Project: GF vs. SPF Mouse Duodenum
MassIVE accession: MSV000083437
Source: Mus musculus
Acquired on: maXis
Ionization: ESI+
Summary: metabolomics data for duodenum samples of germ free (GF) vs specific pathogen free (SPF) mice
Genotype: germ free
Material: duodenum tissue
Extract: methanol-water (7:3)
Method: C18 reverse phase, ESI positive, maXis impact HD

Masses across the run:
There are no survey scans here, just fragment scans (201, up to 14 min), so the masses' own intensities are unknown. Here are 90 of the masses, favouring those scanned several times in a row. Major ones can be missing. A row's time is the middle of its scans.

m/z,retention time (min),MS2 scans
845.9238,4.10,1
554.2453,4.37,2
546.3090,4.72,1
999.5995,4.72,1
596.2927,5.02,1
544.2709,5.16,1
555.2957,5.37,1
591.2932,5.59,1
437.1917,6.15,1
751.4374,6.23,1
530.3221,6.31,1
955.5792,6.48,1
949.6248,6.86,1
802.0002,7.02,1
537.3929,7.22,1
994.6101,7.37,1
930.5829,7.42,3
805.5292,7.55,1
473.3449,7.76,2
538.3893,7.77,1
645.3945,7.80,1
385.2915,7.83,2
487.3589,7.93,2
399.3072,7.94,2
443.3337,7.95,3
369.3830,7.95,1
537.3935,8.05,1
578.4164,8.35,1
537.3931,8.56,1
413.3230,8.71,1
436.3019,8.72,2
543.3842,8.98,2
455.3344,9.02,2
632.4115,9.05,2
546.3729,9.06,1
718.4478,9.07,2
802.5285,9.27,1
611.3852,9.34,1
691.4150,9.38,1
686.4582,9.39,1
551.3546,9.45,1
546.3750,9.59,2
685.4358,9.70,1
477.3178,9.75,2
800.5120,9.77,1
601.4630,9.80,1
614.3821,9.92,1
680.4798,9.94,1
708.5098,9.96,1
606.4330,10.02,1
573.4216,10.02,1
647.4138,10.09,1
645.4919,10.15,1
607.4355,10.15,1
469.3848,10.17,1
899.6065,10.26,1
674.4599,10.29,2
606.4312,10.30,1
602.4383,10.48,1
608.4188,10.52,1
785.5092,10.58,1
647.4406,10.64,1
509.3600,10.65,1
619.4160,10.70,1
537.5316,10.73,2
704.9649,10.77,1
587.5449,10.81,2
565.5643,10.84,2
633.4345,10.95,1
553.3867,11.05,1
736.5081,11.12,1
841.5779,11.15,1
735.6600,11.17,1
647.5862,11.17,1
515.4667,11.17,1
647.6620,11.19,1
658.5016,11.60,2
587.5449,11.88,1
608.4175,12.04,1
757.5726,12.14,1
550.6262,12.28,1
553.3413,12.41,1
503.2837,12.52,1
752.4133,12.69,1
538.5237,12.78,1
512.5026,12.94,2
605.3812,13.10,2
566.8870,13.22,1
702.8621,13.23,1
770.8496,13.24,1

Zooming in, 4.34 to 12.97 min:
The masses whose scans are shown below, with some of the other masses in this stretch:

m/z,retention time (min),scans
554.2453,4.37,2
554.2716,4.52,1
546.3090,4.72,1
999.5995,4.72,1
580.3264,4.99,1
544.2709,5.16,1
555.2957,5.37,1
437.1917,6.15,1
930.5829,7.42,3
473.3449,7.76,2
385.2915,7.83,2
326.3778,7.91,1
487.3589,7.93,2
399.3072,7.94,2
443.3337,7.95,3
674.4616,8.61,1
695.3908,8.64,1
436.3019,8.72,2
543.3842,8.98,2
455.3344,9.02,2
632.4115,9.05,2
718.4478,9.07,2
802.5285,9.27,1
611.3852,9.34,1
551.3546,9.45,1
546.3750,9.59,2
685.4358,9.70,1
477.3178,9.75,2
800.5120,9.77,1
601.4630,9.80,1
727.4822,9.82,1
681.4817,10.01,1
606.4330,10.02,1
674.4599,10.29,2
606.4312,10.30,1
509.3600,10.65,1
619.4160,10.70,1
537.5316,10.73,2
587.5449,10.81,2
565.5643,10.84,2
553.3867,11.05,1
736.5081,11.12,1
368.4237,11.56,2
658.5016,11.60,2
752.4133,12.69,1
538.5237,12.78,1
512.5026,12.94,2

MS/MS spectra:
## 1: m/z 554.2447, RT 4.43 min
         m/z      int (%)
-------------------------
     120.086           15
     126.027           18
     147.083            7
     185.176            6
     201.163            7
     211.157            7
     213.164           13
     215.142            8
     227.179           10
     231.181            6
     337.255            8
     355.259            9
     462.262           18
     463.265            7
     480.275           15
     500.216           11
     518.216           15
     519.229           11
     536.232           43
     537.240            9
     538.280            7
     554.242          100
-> Tentative formulas, best first: C31H37N3NaO3S+, score 0.11.

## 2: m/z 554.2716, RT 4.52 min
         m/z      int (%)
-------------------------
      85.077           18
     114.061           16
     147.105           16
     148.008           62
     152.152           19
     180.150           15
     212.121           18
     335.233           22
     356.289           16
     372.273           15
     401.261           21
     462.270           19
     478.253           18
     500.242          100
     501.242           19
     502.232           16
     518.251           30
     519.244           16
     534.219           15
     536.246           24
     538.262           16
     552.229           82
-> Mass differences fit 2 H2O to 518.251, 3 H2O to 500.242. Low-mass fragments fit 85.077 C4H9N2+.

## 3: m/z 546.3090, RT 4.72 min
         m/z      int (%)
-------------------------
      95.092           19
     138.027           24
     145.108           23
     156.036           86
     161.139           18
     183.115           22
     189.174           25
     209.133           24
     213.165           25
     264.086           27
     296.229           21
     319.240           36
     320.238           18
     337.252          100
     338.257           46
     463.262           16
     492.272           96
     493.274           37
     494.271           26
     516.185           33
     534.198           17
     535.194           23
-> Low-mass fragments fit 161.139 C6H17N4O+, 145.108 C5H13N4O+.

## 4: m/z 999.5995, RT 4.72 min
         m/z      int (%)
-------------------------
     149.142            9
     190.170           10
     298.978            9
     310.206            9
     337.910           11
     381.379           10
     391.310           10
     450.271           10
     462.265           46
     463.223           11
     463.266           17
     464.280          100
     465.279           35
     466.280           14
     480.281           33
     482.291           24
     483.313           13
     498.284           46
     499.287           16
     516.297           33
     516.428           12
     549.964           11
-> Ion formula C52H91N2O12S2+; adduct and structure open.
Annotated peaks: 464.280 C29H38NO4+; 462.265 C29H36NO4+; 391.310 C27H39N2+; 310.206 C14H32NO4S+
Possible structures for C26H45NO6S [2M+H]+ (probability): Taurochenodeoxycholic acid, CC(CCC(=O)NCCS(=O)(=O)O)C1CCC2C3C(O)CC4CC(O)CCC4(C)C3CCC12C: 0.16; Taurodeoxycholic acid, CC(CCC(=O)NCCS(=O)(=O)O)C1CCC2C3CCC4CC(O)CCC4(C)C3CC(O)C12C: 0.07; CC(CCC(=O)NCC[SH](=O)=O)C1CCC2C3C(O)CC4CC(O)CCC4(C)C3CC(O)C12C: 0.05; CC(CCC(=O)NCCS(=O)(=O)O)C1CCC2C3C(O)CC4CCCCC4(C)C3CC(O)C12C: 0.04; CC(CCC(=O)C(CN)S(=O)(=O)O)C1CCC2C3C(O)CC4CC(O)CCC4(C)C3CCC12C: 0.03; other: 0.65

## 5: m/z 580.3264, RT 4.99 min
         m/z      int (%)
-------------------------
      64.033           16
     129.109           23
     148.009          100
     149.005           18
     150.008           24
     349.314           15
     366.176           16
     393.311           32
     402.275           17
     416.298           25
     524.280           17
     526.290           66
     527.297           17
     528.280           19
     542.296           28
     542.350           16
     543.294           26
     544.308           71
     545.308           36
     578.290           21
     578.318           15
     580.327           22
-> C29H51NNaO7S+; most likely C29H51NO7S as [M+Na]+. No structure assigned.

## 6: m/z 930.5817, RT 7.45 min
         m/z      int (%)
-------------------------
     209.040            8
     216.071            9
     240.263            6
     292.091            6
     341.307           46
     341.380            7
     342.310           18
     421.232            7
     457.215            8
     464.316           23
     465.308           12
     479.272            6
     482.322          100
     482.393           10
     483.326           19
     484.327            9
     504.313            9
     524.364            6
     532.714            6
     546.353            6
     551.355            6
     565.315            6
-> Best ion formula, uncertain: C50H76N9O8+.
Annotated peaks: 464.316 C30H42NO3+; 341.307 C24H39N+•; 292.091 C9H10N9O3+; 216.071 C5H14NO8+; 209.040 C5H9N2O7+
Possible structures for C50H75N9O8 [M+H]+ (probability): CCC(C)C(NC(=O)C(CC(O)C(CC(C)C)NC(=O)C(Cc1cnc[nH]1)N(C)C(=O)C(Cc1ccccc1)NC(=O)C1CCCN1C(=O)OC(C)(C)C)C(C)C)C(=O)NCc1ccccn1: 0.49; other: 0.51

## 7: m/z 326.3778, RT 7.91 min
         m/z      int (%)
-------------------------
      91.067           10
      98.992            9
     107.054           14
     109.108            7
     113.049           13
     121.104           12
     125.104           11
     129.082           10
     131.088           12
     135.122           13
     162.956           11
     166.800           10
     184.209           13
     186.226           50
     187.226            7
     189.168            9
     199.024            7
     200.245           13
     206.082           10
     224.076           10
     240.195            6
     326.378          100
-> Best ion formula, uncertain: C22H48N+. Much of the strong signal is not assigned to this ion.

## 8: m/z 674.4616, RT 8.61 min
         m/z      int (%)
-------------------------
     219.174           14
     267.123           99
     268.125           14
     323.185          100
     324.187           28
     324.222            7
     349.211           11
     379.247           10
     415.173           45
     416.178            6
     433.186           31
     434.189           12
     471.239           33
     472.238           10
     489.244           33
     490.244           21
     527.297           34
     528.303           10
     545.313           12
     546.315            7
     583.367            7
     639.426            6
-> Best ion formula, uncertain: C39H64NO8+.
Annotated peaks: 639.426 C39H59O7+ loss of H2O + NH3; 545.313 C31H45O8+; 490.244 C26H36NO8+; 433.186 C23H29O8+; 379.247 C22H35O5+; 323.185 C18H27O5+; 267.123 C14H19O5+; 219.174 C15H23O+

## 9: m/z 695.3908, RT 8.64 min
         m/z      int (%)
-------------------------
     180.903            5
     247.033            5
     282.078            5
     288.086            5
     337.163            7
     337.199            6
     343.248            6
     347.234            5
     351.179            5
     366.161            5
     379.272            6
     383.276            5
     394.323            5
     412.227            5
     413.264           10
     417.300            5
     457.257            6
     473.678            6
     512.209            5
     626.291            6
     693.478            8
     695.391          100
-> Best ion formula, uncertain: C39H60KO8+. Another ion of the same compound would help confirm this.

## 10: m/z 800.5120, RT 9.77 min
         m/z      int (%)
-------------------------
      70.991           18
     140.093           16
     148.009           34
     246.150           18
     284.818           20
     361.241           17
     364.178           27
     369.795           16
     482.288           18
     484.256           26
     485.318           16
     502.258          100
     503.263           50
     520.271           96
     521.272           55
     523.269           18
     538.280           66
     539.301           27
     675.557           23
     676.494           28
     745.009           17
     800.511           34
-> Low-mass fragments fit 140.093 C5H10N5+.

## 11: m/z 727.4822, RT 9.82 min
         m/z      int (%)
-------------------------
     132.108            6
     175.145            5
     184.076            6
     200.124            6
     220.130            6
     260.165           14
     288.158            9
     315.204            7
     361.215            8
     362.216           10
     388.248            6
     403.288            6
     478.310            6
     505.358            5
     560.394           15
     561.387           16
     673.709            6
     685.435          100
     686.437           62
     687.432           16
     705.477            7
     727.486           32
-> Mass differences fit C3H6 to 685.435.

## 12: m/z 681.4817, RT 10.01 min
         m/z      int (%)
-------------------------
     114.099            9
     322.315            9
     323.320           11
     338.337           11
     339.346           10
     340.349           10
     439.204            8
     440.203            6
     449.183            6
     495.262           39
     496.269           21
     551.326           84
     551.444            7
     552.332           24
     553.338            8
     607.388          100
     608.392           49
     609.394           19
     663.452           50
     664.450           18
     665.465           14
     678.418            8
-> Best ion formula, uncertain: C42H67NO4P+. The selected precursor is its M+1 isotope peak.

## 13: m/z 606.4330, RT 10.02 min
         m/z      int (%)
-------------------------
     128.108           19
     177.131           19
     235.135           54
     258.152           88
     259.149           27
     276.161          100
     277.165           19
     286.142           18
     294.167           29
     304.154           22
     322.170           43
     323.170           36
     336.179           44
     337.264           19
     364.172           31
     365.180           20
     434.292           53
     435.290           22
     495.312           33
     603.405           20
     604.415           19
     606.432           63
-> Not annotated.

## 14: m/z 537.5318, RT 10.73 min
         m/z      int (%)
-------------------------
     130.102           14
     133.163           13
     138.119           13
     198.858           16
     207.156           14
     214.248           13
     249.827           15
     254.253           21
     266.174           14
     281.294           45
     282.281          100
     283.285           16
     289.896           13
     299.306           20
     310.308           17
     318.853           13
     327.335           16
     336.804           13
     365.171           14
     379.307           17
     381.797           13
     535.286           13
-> Best ion formula, uncertain: C34H69N2O2+. This scan alone may not settle the call. Much of the strong signal is not assigned to this ion.

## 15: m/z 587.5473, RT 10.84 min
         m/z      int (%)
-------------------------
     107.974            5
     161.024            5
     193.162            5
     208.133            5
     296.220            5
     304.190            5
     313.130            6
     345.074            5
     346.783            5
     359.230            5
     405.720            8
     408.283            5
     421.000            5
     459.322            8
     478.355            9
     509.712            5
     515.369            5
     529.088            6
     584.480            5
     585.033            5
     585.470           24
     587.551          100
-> Ion formula C36H72N2NaO2+; adduct and structure open. Another ion of the same compound would help confirm this.

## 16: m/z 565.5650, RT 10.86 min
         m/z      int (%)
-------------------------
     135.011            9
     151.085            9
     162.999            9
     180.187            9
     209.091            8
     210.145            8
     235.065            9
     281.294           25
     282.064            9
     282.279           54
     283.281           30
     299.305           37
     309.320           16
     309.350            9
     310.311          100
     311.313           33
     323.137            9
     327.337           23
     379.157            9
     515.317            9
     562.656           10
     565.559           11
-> Best ion formula, uncertain: C36H73N2O2+.
Annotated peaks: 327.337 C20H43N2O+; 310.311 C20H40NO+; 309.350 C22H45+; 299.305 C18H39N2O+; 282.279 C18H36NO+; 281.294 C18H37N2+
Possible structures for C36H72N2O2 [M+H]+ (probability): N-[2-(hexadecanoylamino)ethyl]octadecanamide, CCCCCCCCCCCCCCCCCC(=O)NCCNC(=O)CCCCCCCCCCCCCCC: 0.25; N-[4-(hexadecanoylamino)butyl]hexadecanamide, CCCCCCCCCCCCCCCC(=O)NCCCCNC(=O)CCCCCCCCCCCCCCC: 0.07; other: 0.68

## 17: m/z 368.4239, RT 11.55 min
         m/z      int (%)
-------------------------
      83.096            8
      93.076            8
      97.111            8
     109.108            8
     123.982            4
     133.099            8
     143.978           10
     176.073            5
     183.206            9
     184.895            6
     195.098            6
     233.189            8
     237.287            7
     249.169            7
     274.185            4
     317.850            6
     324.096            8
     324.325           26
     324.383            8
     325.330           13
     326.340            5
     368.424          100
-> Best ion formula, uncertain: C25H54N+. This scan alone may not settle the call.

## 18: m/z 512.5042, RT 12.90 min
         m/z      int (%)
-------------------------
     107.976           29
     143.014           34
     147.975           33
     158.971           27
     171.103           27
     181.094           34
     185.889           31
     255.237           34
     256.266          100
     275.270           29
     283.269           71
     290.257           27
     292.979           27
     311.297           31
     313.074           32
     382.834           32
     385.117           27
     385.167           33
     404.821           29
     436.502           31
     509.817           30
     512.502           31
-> Best ion formula, uncertain: C32H66NO3+. Much of the strong signal is not assigned to this ion.

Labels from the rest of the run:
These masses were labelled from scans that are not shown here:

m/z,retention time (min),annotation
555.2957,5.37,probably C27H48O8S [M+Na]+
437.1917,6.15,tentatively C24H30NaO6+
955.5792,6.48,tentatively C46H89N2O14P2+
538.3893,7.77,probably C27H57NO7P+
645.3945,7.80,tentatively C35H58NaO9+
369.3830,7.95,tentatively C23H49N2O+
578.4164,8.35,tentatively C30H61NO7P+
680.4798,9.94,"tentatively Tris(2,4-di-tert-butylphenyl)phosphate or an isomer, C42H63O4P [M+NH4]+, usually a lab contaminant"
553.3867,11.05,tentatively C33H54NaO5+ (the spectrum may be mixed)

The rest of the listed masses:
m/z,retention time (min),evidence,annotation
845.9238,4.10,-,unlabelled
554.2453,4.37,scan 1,unlabelled
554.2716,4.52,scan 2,unlabelled
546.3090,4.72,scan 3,unlabelled
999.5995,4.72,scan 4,C52H91N2O12S2+
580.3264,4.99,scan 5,probably C29H51NO7S [M+Na]+
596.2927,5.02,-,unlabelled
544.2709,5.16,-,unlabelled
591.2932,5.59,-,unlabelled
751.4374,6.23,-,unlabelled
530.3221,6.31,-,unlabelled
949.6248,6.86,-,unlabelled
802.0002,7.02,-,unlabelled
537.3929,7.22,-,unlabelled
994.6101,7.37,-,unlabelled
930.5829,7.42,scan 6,tentatively C50H76N9O8+
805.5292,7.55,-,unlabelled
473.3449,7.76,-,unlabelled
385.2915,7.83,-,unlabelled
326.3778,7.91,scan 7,tentatively C22H48N+ (the spectrum may be mixed)
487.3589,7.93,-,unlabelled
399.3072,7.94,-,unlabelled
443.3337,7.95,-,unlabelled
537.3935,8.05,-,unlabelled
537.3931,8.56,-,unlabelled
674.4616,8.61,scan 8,tentatively C39H64NO8+
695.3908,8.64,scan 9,tentatively C39H60KO8+
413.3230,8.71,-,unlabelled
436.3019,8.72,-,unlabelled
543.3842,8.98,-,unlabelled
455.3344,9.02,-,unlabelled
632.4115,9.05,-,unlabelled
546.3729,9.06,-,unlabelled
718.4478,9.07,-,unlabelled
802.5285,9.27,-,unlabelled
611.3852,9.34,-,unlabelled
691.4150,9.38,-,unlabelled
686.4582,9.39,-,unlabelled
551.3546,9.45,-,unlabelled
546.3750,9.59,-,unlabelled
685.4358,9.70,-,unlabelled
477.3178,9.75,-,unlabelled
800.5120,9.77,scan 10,unlabelled
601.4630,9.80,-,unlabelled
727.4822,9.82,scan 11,unlabelled
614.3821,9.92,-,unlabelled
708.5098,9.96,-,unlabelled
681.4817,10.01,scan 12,perhaps an isotope peak of C42H67NO4P+
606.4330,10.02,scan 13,unlabelled
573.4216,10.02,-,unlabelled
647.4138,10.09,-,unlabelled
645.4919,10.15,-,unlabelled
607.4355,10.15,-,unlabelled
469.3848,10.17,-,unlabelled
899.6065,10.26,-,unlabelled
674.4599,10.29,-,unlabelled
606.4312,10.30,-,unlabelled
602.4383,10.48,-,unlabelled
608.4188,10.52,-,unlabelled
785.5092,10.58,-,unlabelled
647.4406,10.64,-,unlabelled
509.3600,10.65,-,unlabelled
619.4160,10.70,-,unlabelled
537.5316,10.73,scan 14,tentatively C34H69N2O2+ (the spectrum may be mixed)
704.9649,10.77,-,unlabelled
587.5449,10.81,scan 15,probably C36H72N2NaO2+
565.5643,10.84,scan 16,tentatively C36H73N2O2+
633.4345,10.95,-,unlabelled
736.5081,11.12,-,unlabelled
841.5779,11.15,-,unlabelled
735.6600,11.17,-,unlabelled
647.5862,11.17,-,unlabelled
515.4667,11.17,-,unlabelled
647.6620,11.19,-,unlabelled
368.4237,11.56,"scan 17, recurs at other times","tentatively C25H54N+ (perhaps background, or a peak's tail)"
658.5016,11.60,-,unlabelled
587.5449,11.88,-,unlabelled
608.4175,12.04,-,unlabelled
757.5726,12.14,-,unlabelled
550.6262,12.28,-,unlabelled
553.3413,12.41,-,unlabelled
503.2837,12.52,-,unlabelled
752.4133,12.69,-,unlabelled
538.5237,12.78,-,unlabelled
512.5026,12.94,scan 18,tentatively C32H66NO3+ (the spectrum may be mixed)
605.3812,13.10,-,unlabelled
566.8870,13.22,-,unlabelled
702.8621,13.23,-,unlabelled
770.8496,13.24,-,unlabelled